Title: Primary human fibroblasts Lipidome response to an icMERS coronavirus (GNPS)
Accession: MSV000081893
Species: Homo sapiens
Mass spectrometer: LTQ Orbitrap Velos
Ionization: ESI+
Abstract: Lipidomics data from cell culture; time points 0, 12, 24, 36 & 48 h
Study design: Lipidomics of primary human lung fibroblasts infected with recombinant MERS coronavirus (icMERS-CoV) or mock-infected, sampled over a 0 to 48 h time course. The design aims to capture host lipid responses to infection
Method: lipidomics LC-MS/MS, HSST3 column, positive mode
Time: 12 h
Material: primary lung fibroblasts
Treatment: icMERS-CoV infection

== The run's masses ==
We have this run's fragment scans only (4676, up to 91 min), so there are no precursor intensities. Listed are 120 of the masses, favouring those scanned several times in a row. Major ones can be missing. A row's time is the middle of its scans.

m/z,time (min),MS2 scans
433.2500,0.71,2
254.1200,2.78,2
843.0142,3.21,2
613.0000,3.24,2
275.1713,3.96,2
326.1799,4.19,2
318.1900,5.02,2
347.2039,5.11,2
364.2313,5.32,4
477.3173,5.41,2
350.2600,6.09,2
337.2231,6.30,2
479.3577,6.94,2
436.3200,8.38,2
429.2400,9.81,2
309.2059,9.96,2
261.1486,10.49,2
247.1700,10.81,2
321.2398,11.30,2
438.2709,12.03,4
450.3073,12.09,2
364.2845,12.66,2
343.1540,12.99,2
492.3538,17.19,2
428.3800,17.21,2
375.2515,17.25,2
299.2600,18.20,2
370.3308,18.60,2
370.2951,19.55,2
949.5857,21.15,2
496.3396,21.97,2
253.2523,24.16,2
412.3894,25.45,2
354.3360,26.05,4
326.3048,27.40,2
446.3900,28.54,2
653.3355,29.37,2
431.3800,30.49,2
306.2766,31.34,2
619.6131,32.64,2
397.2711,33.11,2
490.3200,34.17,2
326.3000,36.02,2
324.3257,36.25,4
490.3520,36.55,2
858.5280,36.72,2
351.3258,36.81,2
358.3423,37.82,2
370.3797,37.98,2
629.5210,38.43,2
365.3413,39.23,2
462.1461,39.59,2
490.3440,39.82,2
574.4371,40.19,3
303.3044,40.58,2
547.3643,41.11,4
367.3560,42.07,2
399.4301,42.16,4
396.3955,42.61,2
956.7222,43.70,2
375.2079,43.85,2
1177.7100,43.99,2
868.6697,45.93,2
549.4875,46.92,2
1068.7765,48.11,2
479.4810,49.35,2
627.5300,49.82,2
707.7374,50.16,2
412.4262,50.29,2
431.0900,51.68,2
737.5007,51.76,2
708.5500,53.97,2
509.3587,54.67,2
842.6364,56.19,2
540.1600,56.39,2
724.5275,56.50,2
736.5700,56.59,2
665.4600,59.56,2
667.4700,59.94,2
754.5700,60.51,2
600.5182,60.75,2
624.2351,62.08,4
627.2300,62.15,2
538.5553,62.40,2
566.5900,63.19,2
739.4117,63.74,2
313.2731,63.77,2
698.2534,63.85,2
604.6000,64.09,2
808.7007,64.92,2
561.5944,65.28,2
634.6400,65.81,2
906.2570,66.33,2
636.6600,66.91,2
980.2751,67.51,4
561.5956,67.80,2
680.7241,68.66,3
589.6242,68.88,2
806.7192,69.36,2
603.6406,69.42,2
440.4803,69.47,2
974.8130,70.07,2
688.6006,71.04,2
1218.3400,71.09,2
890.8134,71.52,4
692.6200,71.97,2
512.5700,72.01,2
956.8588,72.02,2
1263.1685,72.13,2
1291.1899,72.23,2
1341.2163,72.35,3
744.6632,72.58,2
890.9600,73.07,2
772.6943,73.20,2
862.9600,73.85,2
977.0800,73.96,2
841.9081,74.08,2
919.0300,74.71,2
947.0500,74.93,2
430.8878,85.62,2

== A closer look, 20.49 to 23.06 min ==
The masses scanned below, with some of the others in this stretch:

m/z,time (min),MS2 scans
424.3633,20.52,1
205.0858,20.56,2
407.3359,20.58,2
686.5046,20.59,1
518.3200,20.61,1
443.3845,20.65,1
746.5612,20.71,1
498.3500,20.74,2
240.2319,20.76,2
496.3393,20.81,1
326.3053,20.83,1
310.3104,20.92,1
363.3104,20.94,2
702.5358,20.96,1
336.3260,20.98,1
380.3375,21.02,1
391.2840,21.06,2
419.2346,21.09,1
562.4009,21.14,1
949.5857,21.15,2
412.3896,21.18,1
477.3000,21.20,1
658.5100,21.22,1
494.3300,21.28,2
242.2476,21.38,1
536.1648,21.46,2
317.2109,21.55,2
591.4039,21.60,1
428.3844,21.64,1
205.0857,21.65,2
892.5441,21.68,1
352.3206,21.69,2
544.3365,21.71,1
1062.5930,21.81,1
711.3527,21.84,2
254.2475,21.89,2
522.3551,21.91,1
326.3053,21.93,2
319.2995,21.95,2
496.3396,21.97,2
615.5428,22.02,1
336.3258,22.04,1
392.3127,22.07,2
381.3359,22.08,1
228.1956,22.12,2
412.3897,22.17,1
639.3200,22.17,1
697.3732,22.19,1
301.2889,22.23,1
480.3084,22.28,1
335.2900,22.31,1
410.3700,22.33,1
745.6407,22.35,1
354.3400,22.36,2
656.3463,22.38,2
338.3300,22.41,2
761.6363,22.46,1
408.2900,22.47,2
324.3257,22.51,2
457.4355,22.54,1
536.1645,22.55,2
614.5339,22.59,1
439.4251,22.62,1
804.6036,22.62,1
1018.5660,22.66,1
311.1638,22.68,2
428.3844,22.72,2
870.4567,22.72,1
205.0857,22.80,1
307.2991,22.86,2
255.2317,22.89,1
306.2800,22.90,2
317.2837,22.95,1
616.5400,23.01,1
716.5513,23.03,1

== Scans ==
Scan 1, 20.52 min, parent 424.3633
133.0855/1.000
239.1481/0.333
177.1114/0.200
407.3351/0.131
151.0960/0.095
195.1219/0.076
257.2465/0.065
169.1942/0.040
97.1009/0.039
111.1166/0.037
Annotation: [M+NH4]+ of C22H46O6: Laureth-5, CCCCCCCCCCCCOCCOCCOCCOCCOCCO, or an isomer much like it. Likely class: Organooxygen compounds.
Annotated peaks: 407.3351: C22H47O6+ loss of NH3; 239.1481: C10H23O6+ loss of C12H27N; 195.1219: C8H19O5+; 151.0960: C6H15O4+
Possible structures for C22H46O6 [M+NH4]+ (probability): Laureth-5, CCCCCCCCCCCCOCCOCCOCCOCCOCCO 38%; something else 62%

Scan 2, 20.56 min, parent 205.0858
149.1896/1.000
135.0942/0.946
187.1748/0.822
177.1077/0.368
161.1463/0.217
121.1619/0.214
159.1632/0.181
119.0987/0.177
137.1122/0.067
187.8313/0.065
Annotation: Ion formula C12H13O3+; adduct and structure open. This scan alone may not settle the call. Some main peaks are unassigned, so the spectrum may be mixed.

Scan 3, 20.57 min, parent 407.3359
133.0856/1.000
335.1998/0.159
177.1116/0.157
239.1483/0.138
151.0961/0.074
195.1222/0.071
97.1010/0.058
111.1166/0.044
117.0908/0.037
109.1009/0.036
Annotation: Elutes with scan 1, and the two masses fit one molecule, C22H46O6, as [M+NH4]+ there and [M+H]+ here. So this ion is probably C22H47O6+.
Annotated peaks: 239.1483: C10H23O6+ loss of C12H24; 195.1222: C8H19O5+; 151.0961: C6H15O4+; 111.1166: C8H15+; 97.1010: C7H13+

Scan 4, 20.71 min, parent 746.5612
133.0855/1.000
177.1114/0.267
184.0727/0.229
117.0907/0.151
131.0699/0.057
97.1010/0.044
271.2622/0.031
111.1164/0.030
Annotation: Tentatively CCCCCCCCCCCCCOCCOCCOCCOCCOCCOCCOCCOCCOCCOCCOCCOCCO or a related isomer (C37H76O13, [M+NH4]+). Likely class: Organooxygen compounds.
Annotated peaks: 177.1114: C8H17O4+; 133.0855: C6H13O3+; 131.0699: C6H11O3+; 117.0907: C6H13O2+; 97.1010: C7H13+
Possible structures for C37H76O13 [M+NH4]+ (probability): CCCCCCCCCCCCCOCCOCCOCCOCCOCCOCCOCCOCCOCCOCCOCCOCCO 35%; CC(C)CCCCCCCCCCOCCOCCOCCOCCOCCOCCOCCOCCOCCOCCOCCOCCO 6%; something else 59%

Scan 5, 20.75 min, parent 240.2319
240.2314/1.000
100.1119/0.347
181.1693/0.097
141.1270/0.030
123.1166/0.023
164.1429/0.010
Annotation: Tentative composition C15H30NO+.
Annotated peaks: 240.2314: C15H30NO+ precursor; 141.1270: C9H17O+ loss of C6H13N; 123.1166: C9H15+ loss of C6H15NO; 100.1119: C6H14N+ loss of C9H16O

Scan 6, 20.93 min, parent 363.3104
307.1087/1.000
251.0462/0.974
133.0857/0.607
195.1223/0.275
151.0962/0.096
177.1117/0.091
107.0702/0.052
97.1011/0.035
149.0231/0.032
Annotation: Tentative composition C20H43O5+. Some main peaks are unassigned, so the spectrum may be mixed.

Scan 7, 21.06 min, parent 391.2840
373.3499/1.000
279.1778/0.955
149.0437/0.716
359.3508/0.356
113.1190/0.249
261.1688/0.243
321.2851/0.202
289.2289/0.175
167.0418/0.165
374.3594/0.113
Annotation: Tentative composition C24H39O4+. This scan alone may not settle the call. Some main peaks are unassigned, so the spectrum may be mixed.

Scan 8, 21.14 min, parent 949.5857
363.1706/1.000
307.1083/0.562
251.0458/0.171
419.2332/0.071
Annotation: Tentative composition C56H87O8P2+.
Annotated peaks: 251.0458: C12H12O4P+

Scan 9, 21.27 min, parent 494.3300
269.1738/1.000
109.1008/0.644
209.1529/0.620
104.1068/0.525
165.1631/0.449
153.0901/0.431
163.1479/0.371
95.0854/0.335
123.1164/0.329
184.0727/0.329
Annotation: Small ions: 165.1631 C12H21+, 163.1479 C12H19+, 123.1164 C9H15+, 109.1008 C8H13+, 104.1068 C5H14NO+, 95.0854 C7H11+. Possible markers: 104.1068 (choline). Tentative formulas, best first: C28H48NO4S+ 0.43. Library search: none.

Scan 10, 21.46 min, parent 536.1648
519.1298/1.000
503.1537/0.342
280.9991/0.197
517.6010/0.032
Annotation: Likely siloxane background ion. This scan alone may not settle the call.

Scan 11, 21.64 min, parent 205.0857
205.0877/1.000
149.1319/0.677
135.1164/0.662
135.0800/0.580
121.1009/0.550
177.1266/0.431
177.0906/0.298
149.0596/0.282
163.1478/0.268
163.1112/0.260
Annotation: Ion formula C12H13O3+; adduct and structure open.

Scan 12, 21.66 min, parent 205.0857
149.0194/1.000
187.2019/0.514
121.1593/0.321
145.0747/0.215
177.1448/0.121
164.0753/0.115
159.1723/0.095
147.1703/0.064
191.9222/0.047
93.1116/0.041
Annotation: Ion formula C12H13O3+; adduct and structure open. This scan alone may not settle the call. Some main peaks are unassigned, so the spectrum may be mixed.

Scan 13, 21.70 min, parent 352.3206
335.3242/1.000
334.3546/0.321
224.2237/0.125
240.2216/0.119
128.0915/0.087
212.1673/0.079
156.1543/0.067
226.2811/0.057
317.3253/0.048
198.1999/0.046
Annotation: Ion formula C22H42NO2+; adduct and structure open. This scan alone may not settle the call. Some main peaks are unassigned, so the spectrum may be mixed.

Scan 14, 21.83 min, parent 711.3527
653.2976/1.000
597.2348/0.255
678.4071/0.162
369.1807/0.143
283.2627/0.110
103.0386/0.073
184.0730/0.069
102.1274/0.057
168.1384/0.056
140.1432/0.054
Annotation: Small ions: 140.1432 C9H18N+, 103.0386 C4H7O3+, 102.1274 C6H16N+. No formula scored well. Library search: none.

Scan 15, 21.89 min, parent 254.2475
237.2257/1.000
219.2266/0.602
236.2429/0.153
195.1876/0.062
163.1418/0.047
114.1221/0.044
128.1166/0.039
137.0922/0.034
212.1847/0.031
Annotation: Ion formula C16H32NO+; adduct and structure open. This scan alone may not settle the call. Some main peaks are unassigned, so the spectrum may be mixed.

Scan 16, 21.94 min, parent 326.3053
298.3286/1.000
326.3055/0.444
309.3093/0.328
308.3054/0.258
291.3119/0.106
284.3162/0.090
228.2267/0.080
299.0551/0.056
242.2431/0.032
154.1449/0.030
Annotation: Tentative composition C20H40NO2+. Some main peaks are unassigned, so the spectrum may be mixed.

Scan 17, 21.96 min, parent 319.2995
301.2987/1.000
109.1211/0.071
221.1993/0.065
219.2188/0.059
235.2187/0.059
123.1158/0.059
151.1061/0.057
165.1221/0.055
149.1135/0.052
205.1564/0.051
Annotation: Ion formula C22H39O+; adduct and structure open. This scan alone may not settle the call. Some main peaks are unassigned, so the spectrum may be mixed.

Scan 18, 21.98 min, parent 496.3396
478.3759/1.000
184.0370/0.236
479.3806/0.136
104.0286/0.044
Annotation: Ion formula C24H51NO7P+; adduct and structure open. This scan alone may not settle the call. Some main peaks are unassigned, so the spectrum may be mixed.

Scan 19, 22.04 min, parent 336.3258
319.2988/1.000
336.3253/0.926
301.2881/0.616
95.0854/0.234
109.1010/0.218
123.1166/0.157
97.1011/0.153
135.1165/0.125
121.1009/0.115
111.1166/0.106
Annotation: Tentatively the lipid FA 22:2 amide (C22H41NO, [M+H]+).
Annotated peaks: 336.3253: C22H42NO+ precursor; 319.2988: C22H39O+ loss of NH3; 301.2881: C22H37+ loss of H2O + NH3; 135.1165: C10H15+; 123.1166: C9H15+; 121.1009: C9H13+; 111.1166: C8H15+; 109.1010: C8H13+; 97.1011: C7H13+; 95.0854: C7H11+

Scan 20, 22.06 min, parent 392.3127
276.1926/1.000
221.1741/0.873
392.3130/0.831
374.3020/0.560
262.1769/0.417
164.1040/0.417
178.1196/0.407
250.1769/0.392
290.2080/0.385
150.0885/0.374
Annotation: Neutral losses: H2O to 374.3020. Tentative formulas, best first: C22H43NNaO3+ 0.12. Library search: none.

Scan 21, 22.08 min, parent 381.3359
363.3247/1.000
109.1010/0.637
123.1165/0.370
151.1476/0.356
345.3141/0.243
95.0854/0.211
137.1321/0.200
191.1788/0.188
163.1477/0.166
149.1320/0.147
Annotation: Likely formula C24H44O3 ([M+H]+, ion C24H45O3+).
Annotated peaks: 363.3247: C24H43O2+ loss of H2O; 345.3141: C24H41O+ loss of 2 H2O; 191.1788: C14H23+ loss of C10H22O3; 163.1477: C12H19+; 151.1476: C11H19+; 149.1320: C11H17+; 137.1321: C10H17+; 123.1165: C9H15+; 109.1010: C8H13+; 95.0854: C7H11+

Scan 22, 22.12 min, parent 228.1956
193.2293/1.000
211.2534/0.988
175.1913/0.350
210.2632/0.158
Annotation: Tentative composition C13H26NO2+. Some main peaks are unassigned, so the spectrum may be mixed.

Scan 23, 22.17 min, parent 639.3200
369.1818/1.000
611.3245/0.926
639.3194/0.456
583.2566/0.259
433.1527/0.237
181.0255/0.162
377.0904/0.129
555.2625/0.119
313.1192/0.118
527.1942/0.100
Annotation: Neutral losses: CO to 611.3245, C4H8 to 583.2566. No formula scored well. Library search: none.

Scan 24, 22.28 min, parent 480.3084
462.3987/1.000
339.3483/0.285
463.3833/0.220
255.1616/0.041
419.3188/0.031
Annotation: Ion formula C23H47NO7P+; adduct and structure open. This scan alone may not settle the call. Some main peaks are unassigned, so the spectrum may be mixed.

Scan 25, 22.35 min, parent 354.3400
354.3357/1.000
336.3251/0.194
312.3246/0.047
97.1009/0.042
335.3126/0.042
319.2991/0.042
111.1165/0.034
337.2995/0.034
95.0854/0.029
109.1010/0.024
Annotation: Small ions: 111.1165 C8H15+, 109.1010 C8H13+, 97.1009 C7H13+, 95.0854 C7H11+. No formula scored well. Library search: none.

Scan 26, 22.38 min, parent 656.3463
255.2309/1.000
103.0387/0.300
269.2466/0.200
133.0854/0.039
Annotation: Small ions: 103.0387 C4H7O3+. Tentative formulas, best first: C29H54NO15+ 0.16. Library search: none.

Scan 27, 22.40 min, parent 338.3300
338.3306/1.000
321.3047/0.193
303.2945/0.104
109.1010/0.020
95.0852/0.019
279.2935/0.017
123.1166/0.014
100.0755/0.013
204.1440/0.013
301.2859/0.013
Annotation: Neutral losses: NH3 to 321.3047, H2O + NH3 to 303.2945. Small ions: 123.1166 C9H15+, 109.1010 C8H13+, 95.0852 C7H11+. No formula scored well. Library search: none.

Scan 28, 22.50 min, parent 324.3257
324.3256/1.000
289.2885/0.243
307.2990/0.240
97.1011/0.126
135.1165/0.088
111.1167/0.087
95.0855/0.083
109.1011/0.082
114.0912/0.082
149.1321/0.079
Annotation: Likely the lipid FA 21:1 amide (C21H41NO, [M+H]+).
Annotated peaks: 324.3256: C21H42NO+ precursor; 307.2990: C21H39O+ loss of NH3; 289.2885: C21H37+ loss of H2O + NH3; 149.1321: C11H17+; 135.1165: C10H15+; 114.0912: C6H12NO+; 111.1167: C8H15+; 109.1011: C8H13+; 97.1011: C7H13+; 95.0855: C7H11+

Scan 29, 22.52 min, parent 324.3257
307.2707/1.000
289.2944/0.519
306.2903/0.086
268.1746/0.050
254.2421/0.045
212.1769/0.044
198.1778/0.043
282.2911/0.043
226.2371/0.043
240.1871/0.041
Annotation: Ion formula C21H42NO+; adduct and structure open. This scan alone may not settle the call. Some main peaks are unassigned, so the spectrum may be mixed.

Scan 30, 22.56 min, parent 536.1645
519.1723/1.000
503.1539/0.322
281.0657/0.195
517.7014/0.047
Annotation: Likely siloxane background ion. This scan alone may not settle the call.

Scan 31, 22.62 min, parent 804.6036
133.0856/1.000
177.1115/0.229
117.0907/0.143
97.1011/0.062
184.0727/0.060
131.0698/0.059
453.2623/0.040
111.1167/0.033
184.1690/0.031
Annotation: Tentatively CCCCCCCCCCCCCCOCCOCCOCCOCCOCCOCCOCCOCCOCCOCCOCCOCCOCCO or a related isomer (C40H82O14, [M+NH4]+). Likely class: Organooxygen compounds.
Annotated peaks: 177.1115: C8H17O4+; 133.0856: C6H13O3+; 131.0698: C6H11O3+; 117.0907: C6H13O2+; 97.1011: C7H13+
Possible structures for C40H82O14 [M+NH4]+ (probability): CCCCCCCCCCCCCCOCCOCCOCCOCCOCCOCCOCCOCCOCCOCCOCCOCCOCCO 32%; something else 68%

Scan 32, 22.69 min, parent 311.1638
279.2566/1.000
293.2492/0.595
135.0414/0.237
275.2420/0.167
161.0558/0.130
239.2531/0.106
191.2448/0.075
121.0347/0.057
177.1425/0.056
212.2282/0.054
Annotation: Ion formula C20H23O3+; adduct and structure open. This scan alone may not settle the call. Some main peaks are unassigned, so the spectrum may be mixed.

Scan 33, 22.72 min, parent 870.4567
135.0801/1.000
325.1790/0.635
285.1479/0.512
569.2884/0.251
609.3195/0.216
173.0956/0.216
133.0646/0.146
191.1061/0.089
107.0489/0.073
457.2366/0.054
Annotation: Likely formula C54H60O9 ([M+NH4]+, ion C54H64NO9+). Likely class: Benzene and substituted derivatives.
Annotated peaks: 609.3195: C39H45O6+; 569.2884: C36H41O6+; 457.2366: C30H33O4+; 325.1790: C21H25O3+; 285.1479: C18H21O3+; 191.1061: C12H15O2+; 173.0956: C12H13O+; 135.0801: C9H11O+; 133.0646: C9H9O+; 107.0489: C7H7O+
Possible structures for C54H60O9 [M+NH4]+ (probability): CC1(C)c2ccc(cc2)OCC(O)COc2ccc(cc2)C(C)(C)c2ccc(cc2)OCC(O)COc2ccc(cc2)C(C)(C)c2ccc(cc2)OCC(O)COc2ccc1cc2 16%; CC(C)(c1ccc(O)cc1)c1ccc(OCC(O)COc2ccc(C(C)(C)c3ccc(OCC(O)COc4ccc(C(C)(C)c5ccc(OCC6CO6)cc5)cc4)cc3)cc2)cc1 (in silico) 6%; C=C(C)c1ccccc1OCC(O)COc1ccc(C(C)(C)c2ccc(OCC(O)COc3ccc(C(C)(C)c4ccc(OCC(O)COc5ccccc5)cc4)cc3)cc2)cc1 (in silico) 3%; something else 75%

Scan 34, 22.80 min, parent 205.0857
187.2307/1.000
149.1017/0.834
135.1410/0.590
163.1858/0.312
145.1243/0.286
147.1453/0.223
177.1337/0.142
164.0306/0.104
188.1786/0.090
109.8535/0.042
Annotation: Ion formula C12H13O3+; adduct and structure open. This scan alone may not settle the call. Some main peaks are unassigned, so the spectrum may be mixed.

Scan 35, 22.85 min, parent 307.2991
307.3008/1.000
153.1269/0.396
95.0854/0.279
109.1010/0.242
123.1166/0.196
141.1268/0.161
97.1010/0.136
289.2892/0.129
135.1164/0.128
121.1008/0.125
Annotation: Ion formula C21H39O+; adduct and structure open.
Annotated peaks: 307.3008: C21H39O+ precursor; 289.2892: C21H37+ loss of H2O; 153.1269: C10H17O+ loss of C11H22; 141.1268: C9H17O+ loss of C12H22; 135.1164: C10H15+ loss of C11H24O; 123.1166: C9H15+ loss of C12H24O; 121.1008: C9H13+ loss of C12H26O; 109.1010: C8H13+ loss of C13H26O; 97.1010: C7H13+; 95.0854: C7H11+

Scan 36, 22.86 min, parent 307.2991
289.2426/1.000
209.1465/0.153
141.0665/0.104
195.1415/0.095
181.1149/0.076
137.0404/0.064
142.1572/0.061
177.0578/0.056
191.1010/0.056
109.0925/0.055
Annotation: Ion formula C21H39O+; adduct and structure open. This scan alone may not settle the call. Some main peaks are unassigned, so the spectrum may be mixed.

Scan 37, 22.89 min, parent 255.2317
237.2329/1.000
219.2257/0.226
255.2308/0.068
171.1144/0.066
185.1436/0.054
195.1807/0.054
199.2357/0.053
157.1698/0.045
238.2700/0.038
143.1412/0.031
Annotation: Ion formula C16H31O2+; adduct and structure open. This scan alone may not settle the call. Some main peaks are unassigned, so the spectrum may be mixed.

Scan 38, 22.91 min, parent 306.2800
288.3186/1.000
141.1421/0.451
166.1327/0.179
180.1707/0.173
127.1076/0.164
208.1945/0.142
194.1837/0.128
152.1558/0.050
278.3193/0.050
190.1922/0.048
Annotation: Ion formula C20H36NO+; adduct and structure open. This scan alone may not settle the call. Some main peaks are unassigned, so the spectrum may be mixed.

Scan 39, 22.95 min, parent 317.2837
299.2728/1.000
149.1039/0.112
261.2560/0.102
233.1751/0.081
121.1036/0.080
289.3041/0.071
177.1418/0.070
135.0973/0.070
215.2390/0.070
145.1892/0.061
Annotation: Tentative composition C22H37O+.
Annotated peaks: 299.2728: C22H35+ loss of H2O; 261.2560: C19H33+ loss of C3H4O

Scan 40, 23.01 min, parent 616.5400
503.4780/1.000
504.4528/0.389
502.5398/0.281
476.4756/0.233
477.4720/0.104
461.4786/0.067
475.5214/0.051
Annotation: Likely inorganic or metal-containing ion. This scan alone may not settle the call.

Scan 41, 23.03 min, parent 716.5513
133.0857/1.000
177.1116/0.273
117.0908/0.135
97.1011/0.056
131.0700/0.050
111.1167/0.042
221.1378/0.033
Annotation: Tentatively CCCCCCCCCCCCCCOCCOCCOCCOCCOCCOCCOCCOCCOCCOCCOCCO or a related isomer (C36H74O12, [M+NH4]+). Likely class: Organooxygen compounds.
Annotated peaks: 177.1116: C8H17O4+; 133.0857: C6H13O3+; 131.0700: C6H11O3+; 117.0908: C6H13O2+; 111.1167: C8H15+; 97.1011: C7H13+
Possible structures for C36H74O12 [M+NH4]+ (probability): CCCCCCCCCCCCCCOCCOCCOCCOCCOCCOCCOCCOCCOCCOCCOCCO 32%; something else 68%

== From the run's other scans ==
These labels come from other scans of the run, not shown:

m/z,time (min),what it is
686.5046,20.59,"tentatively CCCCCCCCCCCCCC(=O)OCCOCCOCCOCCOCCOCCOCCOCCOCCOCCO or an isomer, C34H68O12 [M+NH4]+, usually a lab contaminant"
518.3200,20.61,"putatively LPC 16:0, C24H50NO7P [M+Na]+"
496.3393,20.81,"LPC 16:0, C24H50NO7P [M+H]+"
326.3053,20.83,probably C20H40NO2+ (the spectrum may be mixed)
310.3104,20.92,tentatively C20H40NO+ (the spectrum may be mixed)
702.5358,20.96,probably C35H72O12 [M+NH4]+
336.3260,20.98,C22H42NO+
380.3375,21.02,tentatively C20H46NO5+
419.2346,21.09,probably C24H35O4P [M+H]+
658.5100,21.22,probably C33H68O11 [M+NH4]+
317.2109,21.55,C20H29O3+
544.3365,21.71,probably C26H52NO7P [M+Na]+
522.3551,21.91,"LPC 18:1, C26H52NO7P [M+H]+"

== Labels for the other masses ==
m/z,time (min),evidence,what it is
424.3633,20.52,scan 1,"Laureth-5 or an isomer, C22H46O6 [M+NH4]+, usually a lab contaminant"
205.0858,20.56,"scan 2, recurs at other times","probably C12H13O3+ (the spectrum may be mixed) (perhaps background, or a peak's tail)"
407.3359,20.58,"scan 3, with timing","probably [M+H]+ of the molecule that gives 424.3633 (Laureth-5 or an isomer), usually a lab contaminant"
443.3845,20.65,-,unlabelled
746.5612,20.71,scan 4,"tentatively CCCCCCCCCCCCCOCCOCCOCCOCCOCCOCCOCCOCCOCCOCCOCCOCCO or an isomer, C37H76O13 [M+NH4]+, usually a lab contaminant"
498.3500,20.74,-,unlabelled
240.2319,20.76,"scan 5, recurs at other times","tentatively C15H30NO+ (perhaps background, or a peak's tail)"
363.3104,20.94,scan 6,tentatively C20H43O5+ (the spectrum may be mixed)
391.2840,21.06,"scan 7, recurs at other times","tentatively C24H39O4+ (the spectrum may be mixed) (perhaps background, or a peak's tail)"
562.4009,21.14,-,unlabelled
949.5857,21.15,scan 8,tentatively C56H87O8P2+
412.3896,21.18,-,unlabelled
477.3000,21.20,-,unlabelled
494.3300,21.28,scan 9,unlabelled
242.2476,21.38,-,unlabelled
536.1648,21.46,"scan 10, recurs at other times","probably a siloxane background ion (perhaps background, or a peak's tail)"
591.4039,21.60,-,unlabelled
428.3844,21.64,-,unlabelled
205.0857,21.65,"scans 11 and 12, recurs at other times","probably C12H13O3+ (perhaps background, or a peak's tail)"
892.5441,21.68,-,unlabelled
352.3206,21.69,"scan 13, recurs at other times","probably C22H42NO2+ (the spectrum may be mixed) (perhaps background, or a peak's tail)"
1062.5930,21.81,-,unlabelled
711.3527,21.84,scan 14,unlabelled
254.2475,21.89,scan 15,probably C16H32NO+ (the spectrum may be mixed)
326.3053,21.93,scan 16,tentatively C20H40NO2+ (the spectrum may be mixed)
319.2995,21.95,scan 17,probably C22H39O+ (the spectrum may be mixed)
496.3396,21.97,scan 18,probably C24H51NO7P+ (the spectrum may be mixed)
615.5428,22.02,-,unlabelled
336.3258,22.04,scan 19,"tentatively FA 22:2 amide, C22H41NO [M+H]+, usually a lab contaminant"
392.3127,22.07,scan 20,unlabelled
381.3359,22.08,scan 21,probably C24H44O3 [M+H]+
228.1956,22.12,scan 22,tentatively C13H26NO2+ (the spectrum may be mixed)
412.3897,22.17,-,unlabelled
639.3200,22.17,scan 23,unlabelled
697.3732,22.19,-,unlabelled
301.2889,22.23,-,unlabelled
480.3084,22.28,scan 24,probably C23H47NO7P+ (the spectrum may be mixed)
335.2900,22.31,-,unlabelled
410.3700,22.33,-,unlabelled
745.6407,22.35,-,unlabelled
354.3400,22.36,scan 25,unlabelled
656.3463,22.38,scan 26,unlabelled
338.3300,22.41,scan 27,unlabelled
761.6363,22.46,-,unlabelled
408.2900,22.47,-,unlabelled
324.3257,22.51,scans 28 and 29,"likely FA 21:1 amide, C21H41NO [M+H]+, usually a lab contaminant"
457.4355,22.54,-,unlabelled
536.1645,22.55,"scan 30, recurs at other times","probably a siloxane background ion (perhaps background, or a peak's tail)"
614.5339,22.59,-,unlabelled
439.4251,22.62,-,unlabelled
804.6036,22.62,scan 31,"tentatively CCCCCCCCCCCCCCOCCOCCOCCOCCOCCOCCOCCOCCOCCOCCOCCOCCOCCO or an isomer, C40H82O14 [M+NH4]+, usually a lab contaminant"
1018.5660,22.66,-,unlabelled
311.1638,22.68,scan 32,probably C20H23O3+ (the spectrum may be mixed)
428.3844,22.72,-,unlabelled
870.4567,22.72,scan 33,probably C54H60O9 [M+NH4]+
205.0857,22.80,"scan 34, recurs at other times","probably C12H13O3+ (the spectrum may be mixed) (perhaps background, or a peak's tail)"
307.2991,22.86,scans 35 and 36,C21H39O+
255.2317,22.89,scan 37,probably C16H31O2+ (the spectrum may be mixed)
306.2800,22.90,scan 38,probably C20H36NO+ (the spectrum may be mixed)
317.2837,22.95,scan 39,tentatively C22H37O+
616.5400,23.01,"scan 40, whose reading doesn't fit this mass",unlabelled
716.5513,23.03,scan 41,"tentatively CCCCCCCCCCCCCCOCCOCCOCCOCCOCCOCCOCCOCCOCCOCCOCCO or an isomer, C36H74O12 [M+NH4]+, usually a lab contaminant"

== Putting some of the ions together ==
- At 20.52 min, 2 masses probably come from one molecule, Laureth-5 or an isomer (C22H46O6), usually a lab contaminant: 424.3633 [M+NH4]+ and 407.3359 [M+H]+.